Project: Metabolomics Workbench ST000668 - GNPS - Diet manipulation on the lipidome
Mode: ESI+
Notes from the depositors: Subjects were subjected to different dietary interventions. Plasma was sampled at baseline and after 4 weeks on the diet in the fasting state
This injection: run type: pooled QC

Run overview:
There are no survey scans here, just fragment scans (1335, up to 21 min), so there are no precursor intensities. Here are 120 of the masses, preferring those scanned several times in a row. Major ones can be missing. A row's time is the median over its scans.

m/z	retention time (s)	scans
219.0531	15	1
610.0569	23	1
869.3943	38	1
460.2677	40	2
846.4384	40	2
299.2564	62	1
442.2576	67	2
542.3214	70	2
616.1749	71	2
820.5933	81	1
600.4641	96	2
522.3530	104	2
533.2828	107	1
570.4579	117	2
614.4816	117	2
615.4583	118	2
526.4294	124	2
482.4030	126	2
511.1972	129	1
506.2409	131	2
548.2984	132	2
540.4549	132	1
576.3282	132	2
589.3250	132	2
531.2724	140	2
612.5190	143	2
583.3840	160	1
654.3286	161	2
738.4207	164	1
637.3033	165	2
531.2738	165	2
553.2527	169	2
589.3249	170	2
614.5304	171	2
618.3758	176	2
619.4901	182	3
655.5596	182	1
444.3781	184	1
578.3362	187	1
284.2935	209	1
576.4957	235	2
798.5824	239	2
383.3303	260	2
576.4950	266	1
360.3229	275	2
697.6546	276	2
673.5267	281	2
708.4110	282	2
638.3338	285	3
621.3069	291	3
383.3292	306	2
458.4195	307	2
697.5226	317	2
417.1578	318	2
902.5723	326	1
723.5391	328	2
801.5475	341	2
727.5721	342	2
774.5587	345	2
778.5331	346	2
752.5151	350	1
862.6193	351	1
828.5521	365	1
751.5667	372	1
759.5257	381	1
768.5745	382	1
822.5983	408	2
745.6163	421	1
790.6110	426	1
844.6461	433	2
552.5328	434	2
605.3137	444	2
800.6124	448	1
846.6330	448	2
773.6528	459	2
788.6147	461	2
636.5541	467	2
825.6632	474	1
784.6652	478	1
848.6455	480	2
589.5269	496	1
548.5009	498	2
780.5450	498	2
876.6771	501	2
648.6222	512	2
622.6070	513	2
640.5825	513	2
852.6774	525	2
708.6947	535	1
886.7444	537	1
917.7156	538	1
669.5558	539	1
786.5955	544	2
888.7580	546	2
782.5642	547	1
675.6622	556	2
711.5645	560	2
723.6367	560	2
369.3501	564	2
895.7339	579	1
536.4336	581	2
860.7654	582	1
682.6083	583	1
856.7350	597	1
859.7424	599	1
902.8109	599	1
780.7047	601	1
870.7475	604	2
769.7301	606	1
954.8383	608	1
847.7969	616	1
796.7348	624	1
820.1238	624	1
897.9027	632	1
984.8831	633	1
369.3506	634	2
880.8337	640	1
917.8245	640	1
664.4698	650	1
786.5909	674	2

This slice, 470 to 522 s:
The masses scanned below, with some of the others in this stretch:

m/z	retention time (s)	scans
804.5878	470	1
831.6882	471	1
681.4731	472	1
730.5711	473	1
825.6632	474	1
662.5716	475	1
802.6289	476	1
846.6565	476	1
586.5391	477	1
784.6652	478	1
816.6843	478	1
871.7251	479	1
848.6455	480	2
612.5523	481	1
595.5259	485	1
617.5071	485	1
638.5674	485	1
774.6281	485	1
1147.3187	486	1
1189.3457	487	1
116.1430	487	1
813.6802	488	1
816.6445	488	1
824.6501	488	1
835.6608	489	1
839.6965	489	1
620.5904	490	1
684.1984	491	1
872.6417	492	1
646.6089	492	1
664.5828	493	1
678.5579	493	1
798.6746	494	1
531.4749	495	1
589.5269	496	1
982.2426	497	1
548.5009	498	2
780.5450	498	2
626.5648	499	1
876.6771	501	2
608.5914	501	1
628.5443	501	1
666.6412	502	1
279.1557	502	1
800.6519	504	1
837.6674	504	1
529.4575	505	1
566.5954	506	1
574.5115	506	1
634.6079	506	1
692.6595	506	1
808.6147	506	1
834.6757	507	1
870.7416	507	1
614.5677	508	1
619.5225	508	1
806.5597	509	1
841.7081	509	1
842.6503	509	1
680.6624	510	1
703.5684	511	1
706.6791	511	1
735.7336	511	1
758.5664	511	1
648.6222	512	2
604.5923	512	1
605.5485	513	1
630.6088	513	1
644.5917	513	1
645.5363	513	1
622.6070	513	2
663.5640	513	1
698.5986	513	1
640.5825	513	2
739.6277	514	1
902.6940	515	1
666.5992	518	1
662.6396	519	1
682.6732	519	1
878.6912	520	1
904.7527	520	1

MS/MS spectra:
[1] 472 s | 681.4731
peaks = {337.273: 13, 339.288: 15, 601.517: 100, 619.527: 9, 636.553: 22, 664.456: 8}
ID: Tentative formulas, best first: C39H71O5P2+ 0.08. Precursor loses SO3 to 601.517.

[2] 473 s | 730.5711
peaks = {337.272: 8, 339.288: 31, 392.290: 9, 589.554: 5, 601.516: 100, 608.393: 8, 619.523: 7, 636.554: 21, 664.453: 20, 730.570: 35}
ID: The ion is C41H81NO7P+. Confidence 0.99. Likely class: Glycerophospholipids.
Annotated peaks:
730.570 C41H81NO7P+ precursor
619.523 C39H72O3P+
601.516 C39H69O4+
589.554 C39H73O3+
392.290 C20H43NO4P+
339.288 C21H39O3+
337.272 C21H37O3+

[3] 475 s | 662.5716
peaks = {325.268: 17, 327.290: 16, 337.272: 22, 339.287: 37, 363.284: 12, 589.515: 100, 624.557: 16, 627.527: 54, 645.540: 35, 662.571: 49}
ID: Likely formula C41H72O5 ([M+NH4]+, ion C41H76NO5+). Confidence 0.99. Likely class: Glycerolipids.
Annotated peaks:
662.571 C41H76NO5+ precursor
645.540 C41H73O5+ (loss of NH3)
624.557 C38H74NO5+ (loss of C3H2)
589.515 C38H69O4+ (loss of C3H7NO)
339.287 C21H39O3+
337.272 C21H37O3+
327.290 C20H39O3+

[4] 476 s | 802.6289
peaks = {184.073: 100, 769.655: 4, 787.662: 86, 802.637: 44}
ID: Lipid: PC 37:1 (C45H88NO8P, [M+H]+). Sum composition; the individual chains are not resolved.
Annotated peaks:
802.637 C45H89NO8P+ precursor
184.073 C5H15NO4P+

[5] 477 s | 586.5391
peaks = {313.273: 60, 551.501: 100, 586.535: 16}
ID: Level 3: DG 16:0_16:0 | C35H68O5 | [M+NH4]+. The spectrum gives chain length, not branching or attachment site.
Annotated peaks:
586.535 C35H72NO5+ precursor
551.501 C35H67O4+ (loss of H2O + NH3)
313.273 C19H37O3+

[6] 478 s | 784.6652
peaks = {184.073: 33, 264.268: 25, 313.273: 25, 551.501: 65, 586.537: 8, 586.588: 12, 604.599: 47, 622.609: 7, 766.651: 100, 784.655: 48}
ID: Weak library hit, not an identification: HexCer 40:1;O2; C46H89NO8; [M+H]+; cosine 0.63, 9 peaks.

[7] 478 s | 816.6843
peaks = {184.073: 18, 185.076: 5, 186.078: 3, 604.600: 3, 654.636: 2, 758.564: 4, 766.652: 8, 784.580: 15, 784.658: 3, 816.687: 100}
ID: Level 3: PC O-39:1 | C47H94NO7P | [M+H]+. Sum composition; the individual chains are not resolved.
Annotated peaks:
816.687 C47H95NO7P+ precursor
784.658 C46H91NO6P+ (loss of CH4O)
654.636 C41H84NO4+
604.600 C40H78NO2+
184.073 C5H15NO4P+

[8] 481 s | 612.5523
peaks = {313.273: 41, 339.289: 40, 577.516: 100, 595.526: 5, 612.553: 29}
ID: diacylglycerol; DG 16:0_18:1; C37H70O5; [M+NH4]+.
Annotated peaks:
612.553 C37H74NO5+ precursor
595.526 C37H71O5+ (loss of NH3)
577.516 C37H69O4+ (loss of H2O + NH3)
339.289 C21H39O3+
313.273 C19H37O3+

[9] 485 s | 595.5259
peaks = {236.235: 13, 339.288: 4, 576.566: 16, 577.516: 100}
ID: Comes out with scan 8, and the two masses fit one molecule, C37H70O5, as [M+NH4]+ there and [M+H]+ here. So this ion is probably C37H71O5+.
Annotated peaks:
577.516 C37H69O4+ (loss of H2O)
339.288 C21H39O3+

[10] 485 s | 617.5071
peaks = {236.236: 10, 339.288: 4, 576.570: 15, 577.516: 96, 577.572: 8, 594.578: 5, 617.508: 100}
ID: Comes out with scan 8, and together they fit one molecule, C37H70O5, as [M+NH4]+ there and [M+Na]+ here. So this ion is probably C37H70NaO5+.

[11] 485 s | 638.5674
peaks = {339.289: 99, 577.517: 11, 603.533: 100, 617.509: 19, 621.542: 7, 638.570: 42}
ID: DG 18:1_18:1, C39H72O5, [M+NH4]+; diacylglycerol by its class-specific fragments.
Annotated peaks:
638.570 C39H76NO5+ precursor
621.542 C39H73O5+ (loss of NH3)
603.533 C39H71O4+ (loss of H2O + NH3)
577.517 C37H69O4+ (loss of C2H7NO)
339.289 C21H39O3+

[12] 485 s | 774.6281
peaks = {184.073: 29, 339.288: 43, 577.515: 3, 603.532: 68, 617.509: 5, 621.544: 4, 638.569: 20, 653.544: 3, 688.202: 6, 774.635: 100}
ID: A weak lead: PE O-39:1, C44H88NO7P, [M+H]+. Confidence 0.64.
Annotated peaks:
774.635 C44H89NO7P+ precursor
653.544 C36H78O7P+
577.515 C37H69O4+
339.288 C21H39O3+
184.073 C5H15NO4P+

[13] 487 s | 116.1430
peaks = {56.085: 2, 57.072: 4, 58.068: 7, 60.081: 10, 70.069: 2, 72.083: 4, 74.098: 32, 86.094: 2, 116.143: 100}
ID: Tentative composition C7H18N+.

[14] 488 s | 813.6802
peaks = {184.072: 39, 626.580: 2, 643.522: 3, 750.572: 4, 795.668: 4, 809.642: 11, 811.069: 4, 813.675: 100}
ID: Lipid: SM 42:2;O2 (C47H93N2O6P, [M+H]+).
Annotated peaks:
813.675 C47H94N2O6P+ precursor
795.668 C47H92N2O5P+ (loss of H2O)
184.072 C5H15NO4P+

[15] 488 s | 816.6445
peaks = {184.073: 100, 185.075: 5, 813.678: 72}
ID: PC 38:1, C46H90NO8P, [M+H]+; phosphatidylcholine by its class-specific fragments. Sum composition; the individual chains are not resolved.
Annotated peaks:
184.073 C5H15NO4P+

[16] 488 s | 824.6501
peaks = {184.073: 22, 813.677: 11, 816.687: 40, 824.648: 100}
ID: Lipid: PC O-40:4 (C48H90NO7P, [M+H]+).
Annotated peaks:
824.648 C48H91NO7P+ precursor
184.073 C5H15NO4P+

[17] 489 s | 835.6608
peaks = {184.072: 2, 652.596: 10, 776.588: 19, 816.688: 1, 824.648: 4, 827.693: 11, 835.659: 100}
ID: Comes out with scan 14, and the two masses fit one molecule, C47H93N2O6P, as [M+H]+ there and [M+Na]+ here. That would make the ion C47H93N2NaO6P+.
Annotated peaks:
835.659 C47H93N2NaO6P+ precursor
776.588 C44H84NNaO6P+ (loss of C3H9N)

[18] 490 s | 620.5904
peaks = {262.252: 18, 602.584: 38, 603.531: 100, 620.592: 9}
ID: The ion is C40H78NO3+. Much of the strong signal is not assigned to this ion.

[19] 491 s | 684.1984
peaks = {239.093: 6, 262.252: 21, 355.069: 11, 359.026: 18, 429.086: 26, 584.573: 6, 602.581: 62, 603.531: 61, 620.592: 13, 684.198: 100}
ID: Reads as siloxane background ion. This scan alone may not settle the call. Confidence 0.93.

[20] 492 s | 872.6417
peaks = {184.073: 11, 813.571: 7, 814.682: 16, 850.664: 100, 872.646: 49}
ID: Tentative composition C50H92NNaO7P+. This ion alone may not settle the call. Much of the strong signal is not assigned to this ion.

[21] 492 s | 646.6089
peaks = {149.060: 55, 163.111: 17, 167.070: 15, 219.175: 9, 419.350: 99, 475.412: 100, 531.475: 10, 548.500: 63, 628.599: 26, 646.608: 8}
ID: Tentative composition C42H80NO3+. Confidence 0.88.
Annotated peaks:
646.608 C42H80NO3+ precursor
628.599 C42H78NO2+ (loss of H2O)
548.500 C35H66NO3+ (loss of C7H14)
531.475 C35H63O3+
475.412 C31H55O3+
419.350 C27H47O3+
219.175 C15H23O+
167.070 C9H11O3+
163.111 C11H15O+
149.060 C9H9O2+

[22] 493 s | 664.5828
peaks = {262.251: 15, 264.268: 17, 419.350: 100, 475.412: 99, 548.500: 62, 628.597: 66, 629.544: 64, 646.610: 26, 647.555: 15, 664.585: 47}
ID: The ion is C41H78NO5+. Confidence 0.97. Likely class: Glycerolipids.
Annotated peaks:
664.585 C41H78NO5+ precursor
548.500 C35H66NO3+
475.412 C31H55O3+
419.350 C27H47O3+
264.268 C18H34N+
262.251 C18H32N+

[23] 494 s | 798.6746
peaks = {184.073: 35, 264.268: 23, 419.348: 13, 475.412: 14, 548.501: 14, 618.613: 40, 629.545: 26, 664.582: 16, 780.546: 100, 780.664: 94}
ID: Precursor loses H2O to 780.664, C6H12O6 to 618.613.

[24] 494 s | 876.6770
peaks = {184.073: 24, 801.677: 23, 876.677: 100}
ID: Likely formula C52H94NO7P ([M+H]+, ion C52H95NO7P+). Confidence 0.72.
Annotated peaks:
876.677 C52H95NO7P+ precursor
184.073 C5H15NO4P+

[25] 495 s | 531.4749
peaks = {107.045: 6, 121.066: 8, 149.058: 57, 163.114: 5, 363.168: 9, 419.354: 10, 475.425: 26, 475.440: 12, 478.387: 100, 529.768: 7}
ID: The ion is C35H63O3+. This ion alone may not settle the call. Much of the strong signal is not assigned to this ion.

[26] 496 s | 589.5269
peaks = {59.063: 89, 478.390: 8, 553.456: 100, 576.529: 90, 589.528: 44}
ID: The ion is C37H69N2O3+. This ion alone may not settle the call. Much of the strong signal is not assigned to this ion.

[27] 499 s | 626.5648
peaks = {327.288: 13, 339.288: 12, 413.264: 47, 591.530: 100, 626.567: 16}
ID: Likely formula C38H72O5 ([M+NH4]+, ion C38H76NO5+). Confidence 0.96. Likely class: Glycerolipids.
Annotated peaks:
626.567 C38H76NO5+ precursor
591.530 C38H71O4+ (loss of H2O + NH3)
339.288 C21H39O3+
327.288 C20H39O3+

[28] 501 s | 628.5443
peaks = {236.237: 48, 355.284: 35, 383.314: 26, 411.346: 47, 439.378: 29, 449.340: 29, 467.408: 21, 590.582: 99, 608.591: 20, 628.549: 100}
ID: The ion is C37H74NO6+. Confidence 0.91. Likely class: Glycerolipids.
Annotated peaks:
628.549 C37H74NO6+ precursor
467.408 C29H55O4+
439.378 C27H51O4+
411.346 C25H47O4+
383.314 C23H43O4+
355.284 C21H39O4+
236.237 C16H30N+

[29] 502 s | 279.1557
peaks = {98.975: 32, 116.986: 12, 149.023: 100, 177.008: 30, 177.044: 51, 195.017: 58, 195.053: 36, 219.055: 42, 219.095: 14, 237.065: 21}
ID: Tentative composition C16H23O4+. This scan alone may not settle the call. Much of the strong signal is not assigned to this ion.

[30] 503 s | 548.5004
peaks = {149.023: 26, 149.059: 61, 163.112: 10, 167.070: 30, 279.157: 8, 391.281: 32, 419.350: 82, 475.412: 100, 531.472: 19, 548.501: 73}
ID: The ion is C35H66NO3+. Confidence 1.00. Likely class: Fatty Acyls.
Annotated peaks:
548.501 C35H66NO3+ precursor
475.412 C31H55O3+ (loss of C4H11N)
419.350 C27H47O3+
167.070 C9H11O3+
163.112 C11H15O+
149.059 C9H9O2+

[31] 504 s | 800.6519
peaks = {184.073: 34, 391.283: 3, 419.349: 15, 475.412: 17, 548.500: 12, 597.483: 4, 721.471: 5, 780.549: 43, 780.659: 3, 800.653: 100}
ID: ether phosphatidylcholine; PC O-38:2; C46H90NO7P; [M+H]+.
Annotated peaks:
800.653 C46H91NO7P+ precursor
597.483 C32H70O7P+
548.500 C35H66NO3+
475.412 C31H55O3+
419.349 C27H47O3+
391.283 C24H39O4+
184.073 C5H15NO4P+

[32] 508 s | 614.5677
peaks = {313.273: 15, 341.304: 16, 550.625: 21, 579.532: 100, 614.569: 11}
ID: Tentative composition C37H76NO5+.
Annotated peaks:
614.569 C37H76NO5+ precursor
579.532 C37H71O4+ (loss of H2O + NH3)
341.304 C21H41O3+
313.273 C19H37O3+

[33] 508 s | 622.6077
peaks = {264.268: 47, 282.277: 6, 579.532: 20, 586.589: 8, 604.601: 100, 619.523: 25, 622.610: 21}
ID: Level 3: Cer 18:1;O2/22:0 | C40H79NO3 | [M+H]+.
Annotated peaks:
622.610 C40H80NO3+ precursor
604.601 C40H78NO2+ (loss of H2O)
586.589 C40H76NO+ (loss of 2 H2O)
282.277 C18H36NO+
264.268 C18H34N+

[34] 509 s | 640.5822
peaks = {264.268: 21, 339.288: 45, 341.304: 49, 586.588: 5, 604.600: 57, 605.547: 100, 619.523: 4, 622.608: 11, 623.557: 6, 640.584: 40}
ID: The ion is C39H78NO5+. Confidence 1.00. Likely class: Glycerolipids.
Annotated peaks:
640.584 C39H78NO5+ precursor
623.557 C39H75O5+ (loss of NH3)
605.547 C39H73O4+ (loss of H2O + NH3)
341.304 C21H41O3+
339.288 C21H39O3+
264.268 C18H34N+

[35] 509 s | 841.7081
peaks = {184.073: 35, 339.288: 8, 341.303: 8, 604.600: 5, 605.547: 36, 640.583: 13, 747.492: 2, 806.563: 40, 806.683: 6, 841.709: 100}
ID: sphingomyelin; SM 44:2;O2; C49H97N2O6P; [M+H]+. Only the total of carbons and double bonds is known.
Annotated peaks:
841.709 C49H98N2O6P+ precursor
604.600 C40H78NO2+
341.303 C21H41O3+
339.288 C21H39O3+
184.073 C5H15NO4P+

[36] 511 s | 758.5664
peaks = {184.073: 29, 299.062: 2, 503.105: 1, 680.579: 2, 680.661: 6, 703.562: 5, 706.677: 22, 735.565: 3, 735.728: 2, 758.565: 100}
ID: [M+H]+ of PC 34:2, C42H80NO8P (rule-based lipid annotation). Only the total of carbons and double bonds is known.
Annotated peaks:
758.565 C42H81NO8P+ precursor
703.562 C40H80O7P+ (loss of C2HNO)
184.073 C5H15NO4P+

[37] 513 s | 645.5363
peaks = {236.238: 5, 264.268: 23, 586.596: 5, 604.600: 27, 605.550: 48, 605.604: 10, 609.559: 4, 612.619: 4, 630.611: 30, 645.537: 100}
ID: Tentative composition C39H74NaO5+. This ion alone may not settle the call.

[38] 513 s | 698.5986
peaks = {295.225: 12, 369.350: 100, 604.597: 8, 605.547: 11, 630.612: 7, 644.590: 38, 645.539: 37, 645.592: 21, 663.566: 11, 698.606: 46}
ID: Likely formula C45H76O4 ([M+NH4]+, ion C45H80NO4+). Confidence 0.91. Likely class: Steroids and steroid derivatives.
Annotated peaks:
698.606 C45H80NO4+ precursor
663.566 C45H75O3+ (loss of H2O + NH3)
605.547 C39H73O4+ (loss of C6H7N)
369.350 C27H45+
295.225 C18H31O3+

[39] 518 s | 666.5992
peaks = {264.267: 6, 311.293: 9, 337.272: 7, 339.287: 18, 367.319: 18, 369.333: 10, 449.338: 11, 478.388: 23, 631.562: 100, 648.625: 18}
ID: Likely formula C41H76O5 ([M+NH4]+, ion C41H80NO5+). Confidence 0.95. Likely class: Glycerolipids.
Annotated peaks:
631.562 C41H75O4+ (loss of H2O + NH3)
369.333 C23H45O3+
367.319 C23H43O3+
339.287 C21H39O3+
337.272 C21H37O3+
311.293 C20H39O2+
264.267 C18H34N+

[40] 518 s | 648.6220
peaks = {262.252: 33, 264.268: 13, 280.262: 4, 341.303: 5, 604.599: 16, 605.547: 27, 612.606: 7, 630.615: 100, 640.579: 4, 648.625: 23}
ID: The ion is C42H82NO3+. Confidence 1.00. Likely class: Sphingolipids.
Annotated peaks:
648.625 C42H82NO3+ precursor
630.615 C42H80NO2+ (loss of H2O)
612.606 C42H78NO+ (loss of 2 H2O)
604.599 C40H78NO2+ (loss of C2H4O)
341.303 C21H41O3+
280.262 C18H34NO+
264.268 C18H34N+
262.252 C18H32N+

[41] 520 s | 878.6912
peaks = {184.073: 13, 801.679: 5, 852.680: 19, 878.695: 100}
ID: Tentative composition C52H97NO7P+. Confidence 0.51.
Annotated peaks:
878.695 C52H97NO7P+ precursor
852.680 C50H95NO7P+ (loss of C2H2)
184.073 C5H15NO4P+

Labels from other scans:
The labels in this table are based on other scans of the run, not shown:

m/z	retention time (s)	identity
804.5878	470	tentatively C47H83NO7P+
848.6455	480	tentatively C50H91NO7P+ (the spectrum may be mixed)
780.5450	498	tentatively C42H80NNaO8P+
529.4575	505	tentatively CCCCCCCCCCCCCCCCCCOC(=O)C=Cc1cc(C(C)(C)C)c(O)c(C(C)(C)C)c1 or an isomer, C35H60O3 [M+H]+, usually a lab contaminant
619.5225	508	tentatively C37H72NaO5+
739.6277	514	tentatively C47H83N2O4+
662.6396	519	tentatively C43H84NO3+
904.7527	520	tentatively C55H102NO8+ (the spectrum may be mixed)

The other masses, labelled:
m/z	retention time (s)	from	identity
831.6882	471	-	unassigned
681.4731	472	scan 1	unassigned
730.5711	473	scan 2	C41H81NO7P+
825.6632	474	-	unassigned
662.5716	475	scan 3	probably C41H72O5 [M+NH4]+
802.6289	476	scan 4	PC 37:1, C45H88NO8P [M+H]+
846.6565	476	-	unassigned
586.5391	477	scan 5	DG 16:0_16:0, C35H68O5 [M+NH4]+
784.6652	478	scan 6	unassigned
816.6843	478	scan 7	PC O-39:1, C47H94NO7P [M+H]+
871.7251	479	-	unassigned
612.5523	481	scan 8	DG 16:0_18:1, C37H70O5 [M+NH4]+
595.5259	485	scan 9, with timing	probably [M+H]+ of the molecule that gives 612.5523 (DG 16:0_18:1)
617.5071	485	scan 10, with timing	probably [M+Na]+ of the molecule that gives 612.5523 (DG 16:0_18:1)
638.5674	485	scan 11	DG 18:1_18:1, C39H72O5 [M+NH4]+
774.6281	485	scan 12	tentatively PE O-39:1, C44H88NO7P [M+H]+
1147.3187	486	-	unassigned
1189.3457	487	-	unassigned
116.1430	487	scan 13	tentatively C7H18N+
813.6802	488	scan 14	SM 42:2;O2, C47H93N2O6P [M+H]+
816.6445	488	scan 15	PC 38:1, C46H90NO8P [M+H]+
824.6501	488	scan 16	PC O-40:4, C48H90NO7P [M+H]+
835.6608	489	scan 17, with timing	probably [M+Na]+ of the molecule that gives 813.6802 (SM 42:2;O2)
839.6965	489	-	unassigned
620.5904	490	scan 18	probably C40H78NO3+ (the spectrum may be mixed)
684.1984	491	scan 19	probably a siloxane background ion
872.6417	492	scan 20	tentatively C50H92NNaO7P+ (the spectrum may be mixed)
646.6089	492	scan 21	tentatively C42H80NO3+
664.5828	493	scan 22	C41H78NO5+
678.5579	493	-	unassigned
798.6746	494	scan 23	unassigned
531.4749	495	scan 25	probably C35H63O3+ (the spectrum may be mixed)
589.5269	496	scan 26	probably C37H69N2O3+ (the spectrum may be mixed)
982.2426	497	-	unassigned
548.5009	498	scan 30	C35H66NO3+
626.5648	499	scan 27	probably C38H72O5 [M+NH4]+
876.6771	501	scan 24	probably C52H94NO7P [M+H]+
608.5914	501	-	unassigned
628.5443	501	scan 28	C37H74NO6+
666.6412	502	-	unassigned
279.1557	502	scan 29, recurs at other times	tentatively C16H23O4+ (the spectrum may be mixed) (perhaps background, or a peak's tail)
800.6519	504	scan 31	PC O-38:2, C46H90NO7P [M+H]+
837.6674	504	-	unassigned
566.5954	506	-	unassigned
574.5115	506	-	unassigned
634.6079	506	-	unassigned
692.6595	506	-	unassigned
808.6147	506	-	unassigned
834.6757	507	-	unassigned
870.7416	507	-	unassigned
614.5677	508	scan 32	tentatively C37H76NO5+
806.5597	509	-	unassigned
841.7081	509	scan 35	SM 44:2;O2, C49H97N2O6P [M+H]+
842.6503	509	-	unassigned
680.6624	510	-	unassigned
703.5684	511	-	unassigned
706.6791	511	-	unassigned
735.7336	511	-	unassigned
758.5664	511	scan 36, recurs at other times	PC 34:2, C42H80NO8P [M+H]+ (perhaps background, or a peak's tail)
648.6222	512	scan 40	C42H82NO3+
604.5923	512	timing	probably [M+H-H2O]+ of the molecule that gives 622.6070 (Cer 18:1;O2/22:0)
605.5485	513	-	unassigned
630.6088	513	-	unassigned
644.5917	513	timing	probably [M+Na]+ of the molecule that gives 622.6070 (Cer 18:1;O2/22:0)
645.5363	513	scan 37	tentatively C39H74NaO5+
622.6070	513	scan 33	Cer 18:1;O2/22:0, C40H79NO3 [M+H]+
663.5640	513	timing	probably [M+H-H2O]+ of the molecule that gives 698.5986 (C45H76O4)
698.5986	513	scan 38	probably C45H76O4 [M+NH4]+
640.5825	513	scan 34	C39H78NO5+
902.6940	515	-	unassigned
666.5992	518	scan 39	probably C41H76O5 [M+NH4]+
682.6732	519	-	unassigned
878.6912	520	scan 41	tentatively C52H97NO7P+

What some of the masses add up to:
- At 481 s, 3 masses probably come from one molecule, DG 16:0_18:1 (C37H70O5): 612.5523 [M+NH4]+, 595.5259 [M+H]+ and 617.5071 [M+Na]+.
- At 488 s, 2 masses probably come from one molecule, SM 42:2;O2 (C47H93N2O6P): 813.6802 [M+H]+ and 835.6608 [M+Na]+.
- At 513 s, 3 masses probably come from one molecule, Cer 18:1;O2/22:0 (C40H79NO3): 622.6070 [M+H]+, 644.5917 [M+Na]+ and 604.5923 [M+H-H2O]+.
- At 513 s, 2 masses probably come from one molecule, C45H76O4: 698.5986 [M+NH4]+ and 663.5640 [M+H-H2O]+.